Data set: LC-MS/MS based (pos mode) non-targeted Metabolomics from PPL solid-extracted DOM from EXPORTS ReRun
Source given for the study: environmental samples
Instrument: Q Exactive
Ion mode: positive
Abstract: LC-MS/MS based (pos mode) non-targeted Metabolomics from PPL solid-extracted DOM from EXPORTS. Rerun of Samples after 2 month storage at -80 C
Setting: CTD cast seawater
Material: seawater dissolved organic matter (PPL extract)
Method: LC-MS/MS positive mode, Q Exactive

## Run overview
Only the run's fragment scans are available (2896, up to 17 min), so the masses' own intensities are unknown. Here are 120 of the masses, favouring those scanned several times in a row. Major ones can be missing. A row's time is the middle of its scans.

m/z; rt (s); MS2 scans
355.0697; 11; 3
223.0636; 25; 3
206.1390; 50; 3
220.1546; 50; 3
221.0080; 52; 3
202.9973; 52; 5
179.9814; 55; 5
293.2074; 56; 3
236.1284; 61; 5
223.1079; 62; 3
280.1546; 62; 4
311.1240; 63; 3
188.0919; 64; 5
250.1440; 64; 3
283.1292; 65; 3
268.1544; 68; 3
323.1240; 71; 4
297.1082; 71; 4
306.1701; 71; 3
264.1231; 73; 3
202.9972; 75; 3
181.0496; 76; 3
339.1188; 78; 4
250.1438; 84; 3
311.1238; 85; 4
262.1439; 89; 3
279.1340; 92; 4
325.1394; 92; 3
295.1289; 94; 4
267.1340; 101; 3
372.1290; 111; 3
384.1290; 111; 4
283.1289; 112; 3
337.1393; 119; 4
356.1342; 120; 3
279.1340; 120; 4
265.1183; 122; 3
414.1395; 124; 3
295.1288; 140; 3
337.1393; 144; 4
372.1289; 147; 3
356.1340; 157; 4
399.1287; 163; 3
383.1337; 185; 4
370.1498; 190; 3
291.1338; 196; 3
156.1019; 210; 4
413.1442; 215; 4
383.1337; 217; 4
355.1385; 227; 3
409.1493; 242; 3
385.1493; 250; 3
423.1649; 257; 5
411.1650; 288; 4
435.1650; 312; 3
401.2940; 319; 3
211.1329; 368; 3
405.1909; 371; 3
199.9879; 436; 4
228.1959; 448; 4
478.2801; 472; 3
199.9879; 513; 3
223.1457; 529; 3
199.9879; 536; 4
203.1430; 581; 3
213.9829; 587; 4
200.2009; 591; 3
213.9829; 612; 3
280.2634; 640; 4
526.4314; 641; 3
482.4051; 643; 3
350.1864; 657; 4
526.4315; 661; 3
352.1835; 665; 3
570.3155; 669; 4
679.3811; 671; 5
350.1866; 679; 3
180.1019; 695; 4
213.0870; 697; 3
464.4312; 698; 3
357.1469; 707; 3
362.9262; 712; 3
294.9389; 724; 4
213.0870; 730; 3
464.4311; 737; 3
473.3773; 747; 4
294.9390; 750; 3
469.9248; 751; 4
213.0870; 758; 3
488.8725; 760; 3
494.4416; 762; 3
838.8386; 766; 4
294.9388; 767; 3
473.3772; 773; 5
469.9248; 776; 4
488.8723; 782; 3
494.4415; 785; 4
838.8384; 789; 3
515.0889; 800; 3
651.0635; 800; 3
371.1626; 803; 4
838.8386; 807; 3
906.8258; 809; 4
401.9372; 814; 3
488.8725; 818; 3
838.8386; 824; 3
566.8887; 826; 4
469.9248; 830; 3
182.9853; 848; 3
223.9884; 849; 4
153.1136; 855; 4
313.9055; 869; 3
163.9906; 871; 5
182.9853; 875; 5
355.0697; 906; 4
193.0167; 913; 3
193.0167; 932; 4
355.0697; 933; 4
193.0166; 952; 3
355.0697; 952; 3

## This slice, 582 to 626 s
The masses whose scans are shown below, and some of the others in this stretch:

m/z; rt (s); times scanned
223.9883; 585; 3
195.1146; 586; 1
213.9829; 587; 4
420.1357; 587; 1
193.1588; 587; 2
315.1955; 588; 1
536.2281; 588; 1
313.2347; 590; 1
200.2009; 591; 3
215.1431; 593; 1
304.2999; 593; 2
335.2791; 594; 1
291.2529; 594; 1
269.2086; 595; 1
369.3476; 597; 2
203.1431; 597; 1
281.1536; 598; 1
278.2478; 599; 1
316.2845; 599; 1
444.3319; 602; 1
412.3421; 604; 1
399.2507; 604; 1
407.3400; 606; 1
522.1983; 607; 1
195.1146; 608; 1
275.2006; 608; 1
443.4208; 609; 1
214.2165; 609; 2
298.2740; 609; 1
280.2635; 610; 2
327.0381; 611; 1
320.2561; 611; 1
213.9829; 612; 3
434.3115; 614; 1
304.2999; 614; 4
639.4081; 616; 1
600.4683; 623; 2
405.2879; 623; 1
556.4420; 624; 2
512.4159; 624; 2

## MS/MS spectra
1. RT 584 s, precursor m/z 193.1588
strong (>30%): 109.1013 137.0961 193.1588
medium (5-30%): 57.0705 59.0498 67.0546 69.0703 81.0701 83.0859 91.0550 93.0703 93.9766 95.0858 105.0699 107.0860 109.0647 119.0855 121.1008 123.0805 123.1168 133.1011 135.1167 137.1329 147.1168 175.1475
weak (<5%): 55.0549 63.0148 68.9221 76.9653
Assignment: Likely formula C13H20O ([M+H]+, ion C13H21O+).
Peaks: 55.0549 C4H7+ | 57.0705 C4H9+ | 59.0498 C3H7O+ | 67.0546 C5H7+ | 69.0703 C5H9+ | 81.0701 C6H9+ | 83.0859 C6H11+ | 91.0550 C7H7+ | 93.0703 C7H9+ | 95.0858 C7H11+ (C6H10O lost) | 105.0699 C8H9+ (C5H12O lost) | 107.0860 C8H11+ (C5H10O lost) | 109.0647 C7H9O+ (C6H12 lost) | 109.1013 C8H13+ (C5H8O lost) | 119.0855 C9H11+ (C4H10O lost) | 121.1008 C9H13+ (C4H8O lost) | 123.0805 C8H11O+ (C5H10 lost) | 123.1168 C9H15+ (C4H6O lost) | 133.1011 C10H13+ (C3H8O lost) | 135.1167 C10H15+ (C3H6O lost) | 137.0961 C9H13O+ (C4H8 lost) | 137.1329 C10H17+ (C3H4O lost) | 147.1168 C11H15+ (C2H6O lost) | 193.1588 C13H21O+ precursor
Candidates for C13H20O [M+H]+, with the chance of each: beta-ionone, CC(=O)C=CC1=C(C)CCCC1(C)C (0.29) | 2-methyl-3-(2,6,6-trimethylcyclohex-2-en-1-yl)prop-2-enal, CC(C=O)=CC1C(C)=CCCC1(C)C (0.04) | 3a,6-dimethyl-6a-propan-2-yl-3,4-dihydro-1H-pentalen-2-one, CC1=CCC2(C)CC(=O)CC12C(C)C (0.04) | CC(C)=C1CCC2(C)CC(=O)CC12C (0.03) | other (0.60)

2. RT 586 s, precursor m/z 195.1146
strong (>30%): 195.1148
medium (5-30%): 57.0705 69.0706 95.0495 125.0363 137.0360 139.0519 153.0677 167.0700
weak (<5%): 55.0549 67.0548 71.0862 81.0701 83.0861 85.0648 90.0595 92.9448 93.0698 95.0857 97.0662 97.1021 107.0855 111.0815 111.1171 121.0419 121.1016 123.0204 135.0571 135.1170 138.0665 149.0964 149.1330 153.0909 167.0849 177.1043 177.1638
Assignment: Likely formula C8H19O3P ([M+H]+, ion C8H20O3P+). Class: Organic phosphonic acids and derivatives.
Peaks: 55.0549 C4H7+ | 57.0705 C4H9+ | 67.0548 C5H7+ | 69.0706 C5H9+ | 71.0862 C5H11+ | 81.0701 C6H9+ | 83.0861 C6H11+ | 93.0698 C7H9+ | 95.0857 C7H11+ | 97.1021 C7H13+ | 107.0855 C8H11+ | 111.1171 C8H15+ | 123.0204 C3H8O3P+ (C5H12 lost) | 125.0363 C3H10O3P+ (C5H10 lost) | 137.0360 C4H10O3P+ (C4H10 lost) | 139.0519 C4H12O3P+ (C4H8 lost) | 153.0677 C5H14O3P+ (C3H6 lost) | 195.1148 C8H20O3P+ precursor
Candidates for C8H19O3P [M+H]+, with the chance of each: Octylphosphonic acid, CCCCCCCCP(=O)(O)O (0.26) | other (0.74)

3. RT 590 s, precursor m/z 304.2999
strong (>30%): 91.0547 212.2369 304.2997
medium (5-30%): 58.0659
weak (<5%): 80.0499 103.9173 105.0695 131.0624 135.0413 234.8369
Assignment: Benzododecinium, CCCCCCCCCCCC[N+](C)(C)Cc1ccccc1 or a close isomer (C21H38N, [M]+).
Peaks: 58.0659 C3H8N+ | 80.0499 C5H6N+ | 91.0547 C7H7+ | 212.2369 C14H30N+ (C7H8 lost) | 304.2997 C21H38N+ precursor

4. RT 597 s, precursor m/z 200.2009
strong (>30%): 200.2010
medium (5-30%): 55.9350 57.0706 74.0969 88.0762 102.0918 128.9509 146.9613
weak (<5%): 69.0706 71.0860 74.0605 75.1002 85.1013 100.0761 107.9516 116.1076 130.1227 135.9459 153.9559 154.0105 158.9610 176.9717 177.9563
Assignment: Likely formula C12H25NO ([M+H]+, ion C12H26NO+).
Peaks: 57.0706 C4H9+ | 69.0706 C5H9+ | 71.0860 C5H11+ | 74.0605 C3H8NO+ | 74.0969 C4H12N+ | 85.1013 C6H13+ | 88.0762 C4H10NO+ | 100.0761 C5H10NO+ | 102.0918 C5H12NO+ (C7H14 lost) | 116.1076 C6H14NO+ (C6H12 lost) | 130.1227 C7H16NO+ (C5H10 lost) | 200.2010 C12H26NO+ precursor

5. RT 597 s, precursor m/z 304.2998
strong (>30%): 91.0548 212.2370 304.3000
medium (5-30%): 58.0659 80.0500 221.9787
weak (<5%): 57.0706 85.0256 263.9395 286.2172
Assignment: Benzododecinium, CCCCCCCCCCCC[N+](C)(C)Cc1ccccc1 or a close isomer (C21H38N, [M]+).
Peaks: 58.0659 C3H8N+ | 80.0500 C5H6N+ | 91.0548 C7H7+ | 212.2370 C14H30N+ (C7H8 lost) | 304.3000 C21H38N+ precursor

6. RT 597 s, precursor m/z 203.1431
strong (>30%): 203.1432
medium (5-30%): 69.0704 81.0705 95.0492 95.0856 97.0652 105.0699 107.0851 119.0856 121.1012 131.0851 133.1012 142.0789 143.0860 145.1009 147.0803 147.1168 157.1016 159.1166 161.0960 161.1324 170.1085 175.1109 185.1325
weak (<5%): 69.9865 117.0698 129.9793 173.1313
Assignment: The ion is C14H19O+.
Peaks: 69.0704 C5H9+ | 81.0705 C6H9+ | 95.0492 C6H7O+ | 95.0856 C7H11+ | 97.0652 C6H9O+ | 105.0699 C8H9+ (C6H10O lost) | 107.0851 C8H11+ (C6H8O lost) | 117.0698 C9H9+ (C5H10O lost) | 119.0856 C9H11+ (C5H8O lost) | 121.1012 C9H13+ (C5H6O lost) | 131.0851 C10H11+ (C4H8O lost) | 133.1012 C10H13+ (C4H6O lost) | 142.0789 C11H10+• | 143.0860 C11H11+ (C3H8O lost) | 145.1009 C11H13+ (C3H6O lost) | 147.0803 C10H11O+ (C4H8 lost) | 147.1168 C11H15+ (C3H4O lost) | 157.1016 C12H13+ (C2H6O lost) | 159.1166 C12H15+ (C2H4O lost) | 161.0960 C11H13O+ (C3H6 lost) | 161.1324 C12H17+ (C2H2O lost) | 185.1325 C14H17+ (H2O lost) | 203.1432 C14H19O+ precursor

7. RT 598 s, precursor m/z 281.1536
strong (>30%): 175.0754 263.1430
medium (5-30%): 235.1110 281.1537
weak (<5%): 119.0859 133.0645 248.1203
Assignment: Likely formula C19H20O2 ([M+H]+, ion C19H21O2+).
Peaks: 133.0645 C9H9O+ | 175.0754 C11H11O2+ | 263.1430 C19H19O+ (H2O lost) | 281.1537 C19H21O2+ precursor

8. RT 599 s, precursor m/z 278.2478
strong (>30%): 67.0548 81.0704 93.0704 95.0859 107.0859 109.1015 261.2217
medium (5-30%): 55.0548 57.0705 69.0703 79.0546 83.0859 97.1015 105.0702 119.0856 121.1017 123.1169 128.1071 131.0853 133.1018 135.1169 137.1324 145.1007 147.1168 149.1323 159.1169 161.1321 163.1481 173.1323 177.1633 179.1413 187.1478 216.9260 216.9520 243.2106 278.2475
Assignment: The ion is C18H32NO+. Class: Fatty Acyls.
Peaks: 55.0548 C4H7+ | 57.0705 C4H9+ | 67.0548 C5H7+ | 69.0703 C5H9+ | 79.0546 C6H7+ | 81.0704 C6H9+ | 83.0859 C6H11+ | 93.0704 C7H9+ | 95.0859 C7H11+ | 97.1015 C7H13+ | 105.0702 C8H9+ | 107.0859 C8H11+ | 109.1015 C8H13+ | 119.0856 C9H11+ | 121.1017 C9H13+ | 123.1169 C9H15+ | 128.1071 C7H14NO+ | 131.0853 C10H11+ | 133.1018 C10H13+ | 135.1169 C10H15+ | 137.1324 C10H17+ | 145.1007 C11H13+ | 147.1168 C11H15+ | 149.1323 C11H17+ | 161.1321 C12H17+ | 163.1481 C12H19+ | 177.1633 C13H21+ | 243.2106 C18H27+ (H2O + NH3 lost) | 261.2217 C18H29O+ (NH3 lost) | 278.2475 C18H32NO+ precursor

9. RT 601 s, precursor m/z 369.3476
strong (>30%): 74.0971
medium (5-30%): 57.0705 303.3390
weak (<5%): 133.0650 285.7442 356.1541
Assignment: The ion is C22H45N2O2+.
Peaks: 57.0705 C4H9+ | 74.0971 C4H12N+

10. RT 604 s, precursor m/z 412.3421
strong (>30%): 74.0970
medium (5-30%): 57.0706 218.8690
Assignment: The ion is C24H46NO4+.
Peaks: 57.0706 C4H9+ | 74.0970 C4H12N+

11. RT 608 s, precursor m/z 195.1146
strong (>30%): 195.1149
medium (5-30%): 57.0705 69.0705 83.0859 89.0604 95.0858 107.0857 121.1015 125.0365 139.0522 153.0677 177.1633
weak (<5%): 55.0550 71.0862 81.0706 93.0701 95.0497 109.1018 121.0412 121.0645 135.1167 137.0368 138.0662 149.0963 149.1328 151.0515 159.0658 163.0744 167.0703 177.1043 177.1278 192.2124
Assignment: Likely formula C8H19O3P ([M+H]+, ion C8H20O3P+).
Peaks: 55.0550 C4H7+ | 57.0705 C4H9+ | 69.0705 C5H9+ | 71.0862 C5H11+ | 81.0706 C6H9+ | 83.0859 C6H11+ | 93.0701 C7H9+ | 95.0858 C7H11+ | 107.0857 C8H11+ | 109.1018 C8H13+ | 125.0365 C3H10O3P+ (C5H10 lost) | 137.0368 C4H10O3P+ (C4H10 lost) | 139.0522 C4H12O3P+ (C4H8 lost) | 151.0515 C5H12O3P+ (C3H8 lost) | 153.0677 C5H14O3P+ (C3H6 lost) | 195.1149 C8H20O3P+ precursor
Candidates for C8H19O3P [M+H]+, with the chance of each: Octylphosphonic acid, CCCCCCCCP(=O)(O)O (0.26) | other (0.74)

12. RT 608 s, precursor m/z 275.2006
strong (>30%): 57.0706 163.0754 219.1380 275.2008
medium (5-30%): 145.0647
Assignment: Likely formula C18H26O2 ([M+H]+, ion C18H27O2+).
Peaks: 57.0706 C4H9+ | 145.0647 C10H9O+ | 163.0754 C10H11O2+ | 219.1380 C14H19O2+ (C4H8 lost) | 275.2008 C18H27O2+ precursor
Candidates for C18H26O2 [M+H]+, with the chance of each: 4-(3,5-ditert-butyl-4-hydroxyphenyl)but-3-en-2-one, CC(=O)C=Cc1cc(C(C)(C)C)c(O)c(C(C)(C)C)c1 (0.20) | 3-(3,5-ditert-butyl-4-hydroxyphenyl)-2-methylprop-2-enal, CC(C=O)=Cc1cc(C(C)(C)C)c(O)c(C(C)(C)C)c1 (0.15) | other (0.65)

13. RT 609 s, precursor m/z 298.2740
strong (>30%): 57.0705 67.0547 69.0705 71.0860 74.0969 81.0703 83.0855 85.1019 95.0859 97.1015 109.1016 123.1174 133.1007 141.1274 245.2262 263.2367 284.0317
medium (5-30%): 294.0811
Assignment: The ion is C18H36NO2+. Class: Fatty Acyls.
Peaks: 57.0705 C4H9+ | 67.0547 C5H7+ | 69.0705 C5H9+ | 71.0860 C5H11+ | 81.0703 C6H9+ | 83.0855 C6H11+ | 85.1019 C6H13+ | 95.0859 C7H11+ | 97.1015 C7H13+ | 109.1016 C8H13+ | 123.1174 C9H15+ | 133.1007 C10H13+ | 141.1274 C9H17O+ | 245.2262 C18H29+ (2 H2O + NH3 lost)

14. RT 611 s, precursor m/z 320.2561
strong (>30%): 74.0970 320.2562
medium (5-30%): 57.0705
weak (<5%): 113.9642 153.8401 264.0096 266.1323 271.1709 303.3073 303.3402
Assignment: The ion is C18H35NNaO2+. This ion alone may not settle the call.
Peaks: 57.0705 C4H9+ | 74.0970 C4H12N+ | 320.2562 C18H35NNaO2+ precursor

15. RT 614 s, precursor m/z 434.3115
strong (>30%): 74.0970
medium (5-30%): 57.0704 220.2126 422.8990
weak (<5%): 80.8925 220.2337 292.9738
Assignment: Tentative composition C22H44NO7+. This scan alone may not settle the call.
Peaks: 57.0704 C4H9+ | 74.0970 C4H12N+
Candidates for C22H43NO7 [M+H]+, with the chance of each: CCCCCCCCCCC(C(=O)NCCCC)C1(O)OC(CO)C(O)C(O)C1O (0.11) | other (0.89)

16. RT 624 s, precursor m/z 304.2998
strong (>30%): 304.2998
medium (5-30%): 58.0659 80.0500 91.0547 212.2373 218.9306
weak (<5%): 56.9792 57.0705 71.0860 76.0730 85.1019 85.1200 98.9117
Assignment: The ion is C21H38N+.
Peaks: 57.0705 C4H9+ | 58.0659 C3H8N+ | 71.0860 C5H11+ | 80.0500 C5H6N+ | 85.1019 C6H13+ | 91.0547 C7H7+ | 212.2373 C14H30N+ (C7H8 lost) | 304.2998 C21H38N+ precursor

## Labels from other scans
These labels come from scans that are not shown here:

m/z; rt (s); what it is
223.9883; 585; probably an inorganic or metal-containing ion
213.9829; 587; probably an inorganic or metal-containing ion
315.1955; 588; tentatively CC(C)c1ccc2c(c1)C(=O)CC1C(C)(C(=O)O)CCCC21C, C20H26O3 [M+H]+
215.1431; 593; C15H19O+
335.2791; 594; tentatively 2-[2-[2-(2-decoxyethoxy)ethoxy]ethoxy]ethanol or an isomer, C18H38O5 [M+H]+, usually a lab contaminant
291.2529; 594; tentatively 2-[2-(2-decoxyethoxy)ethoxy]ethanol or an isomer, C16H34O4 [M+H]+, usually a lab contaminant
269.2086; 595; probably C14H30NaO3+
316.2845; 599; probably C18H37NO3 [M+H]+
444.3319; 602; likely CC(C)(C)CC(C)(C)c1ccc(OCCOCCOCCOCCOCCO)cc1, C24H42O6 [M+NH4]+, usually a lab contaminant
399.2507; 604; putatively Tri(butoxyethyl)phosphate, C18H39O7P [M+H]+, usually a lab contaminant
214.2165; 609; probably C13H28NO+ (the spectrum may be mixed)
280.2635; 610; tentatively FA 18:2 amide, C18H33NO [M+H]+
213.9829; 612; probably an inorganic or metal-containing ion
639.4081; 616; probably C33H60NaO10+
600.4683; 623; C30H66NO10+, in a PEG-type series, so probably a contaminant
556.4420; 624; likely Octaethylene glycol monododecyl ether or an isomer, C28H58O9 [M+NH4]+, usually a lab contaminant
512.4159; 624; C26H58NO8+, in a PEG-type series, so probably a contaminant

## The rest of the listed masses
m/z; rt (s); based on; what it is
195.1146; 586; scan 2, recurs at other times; probably C8H19O3P [M+H]+ (perhaps background, or a peak's tail)
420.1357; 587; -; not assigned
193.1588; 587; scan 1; probably C13H20O [M+H]+
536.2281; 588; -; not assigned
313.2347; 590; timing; probably [M+Na]+ of the molecule that gives 291.2529 (tentatively 2-[2-(2-decoxyethoxy)ethoxy]ethanol or an isomer), usually a lab contaminant
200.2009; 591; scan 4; probably C12H25NO [M+H]+
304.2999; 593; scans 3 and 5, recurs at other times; Benzododecinium or an isomer, C21H38N [M]+, usually a lab contaminant (perhaps background, or a peak's tail)
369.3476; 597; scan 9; C22H45N2O2+
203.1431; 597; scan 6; C14H19O+
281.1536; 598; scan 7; probably C19H20O2 [M+H]+
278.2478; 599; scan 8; C18H32NO+
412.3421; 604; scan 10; C24H46NO4+
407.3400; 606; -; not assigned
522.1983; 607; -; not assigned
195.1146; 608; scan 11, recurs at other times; probably C8H19O3P [M+H]+ (perhaps background, or a peak's tail)
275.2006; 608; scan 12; probably C18H26O2 [M+H]+
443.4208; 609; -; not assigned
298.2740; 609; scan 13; C18H36NO2+
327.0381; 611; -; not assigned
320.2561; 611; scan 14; probably C18H35NNaO2+
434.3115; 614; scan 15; tentatively C22H44NO7+
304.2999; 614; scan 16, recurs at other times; C21H38N+ (perhaps background, or a peak's tail)
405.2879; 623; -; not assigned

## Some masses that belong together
- At 594 s, 2 masses probably come from one molecule, tentatively 2-[2-(2-decoxyethoxy)ethoxy]ethanol or an isomer (C16H34O4), usually a lab contaminant: 291.2529 [M+H]+ and 313.2347 [M+Na]+.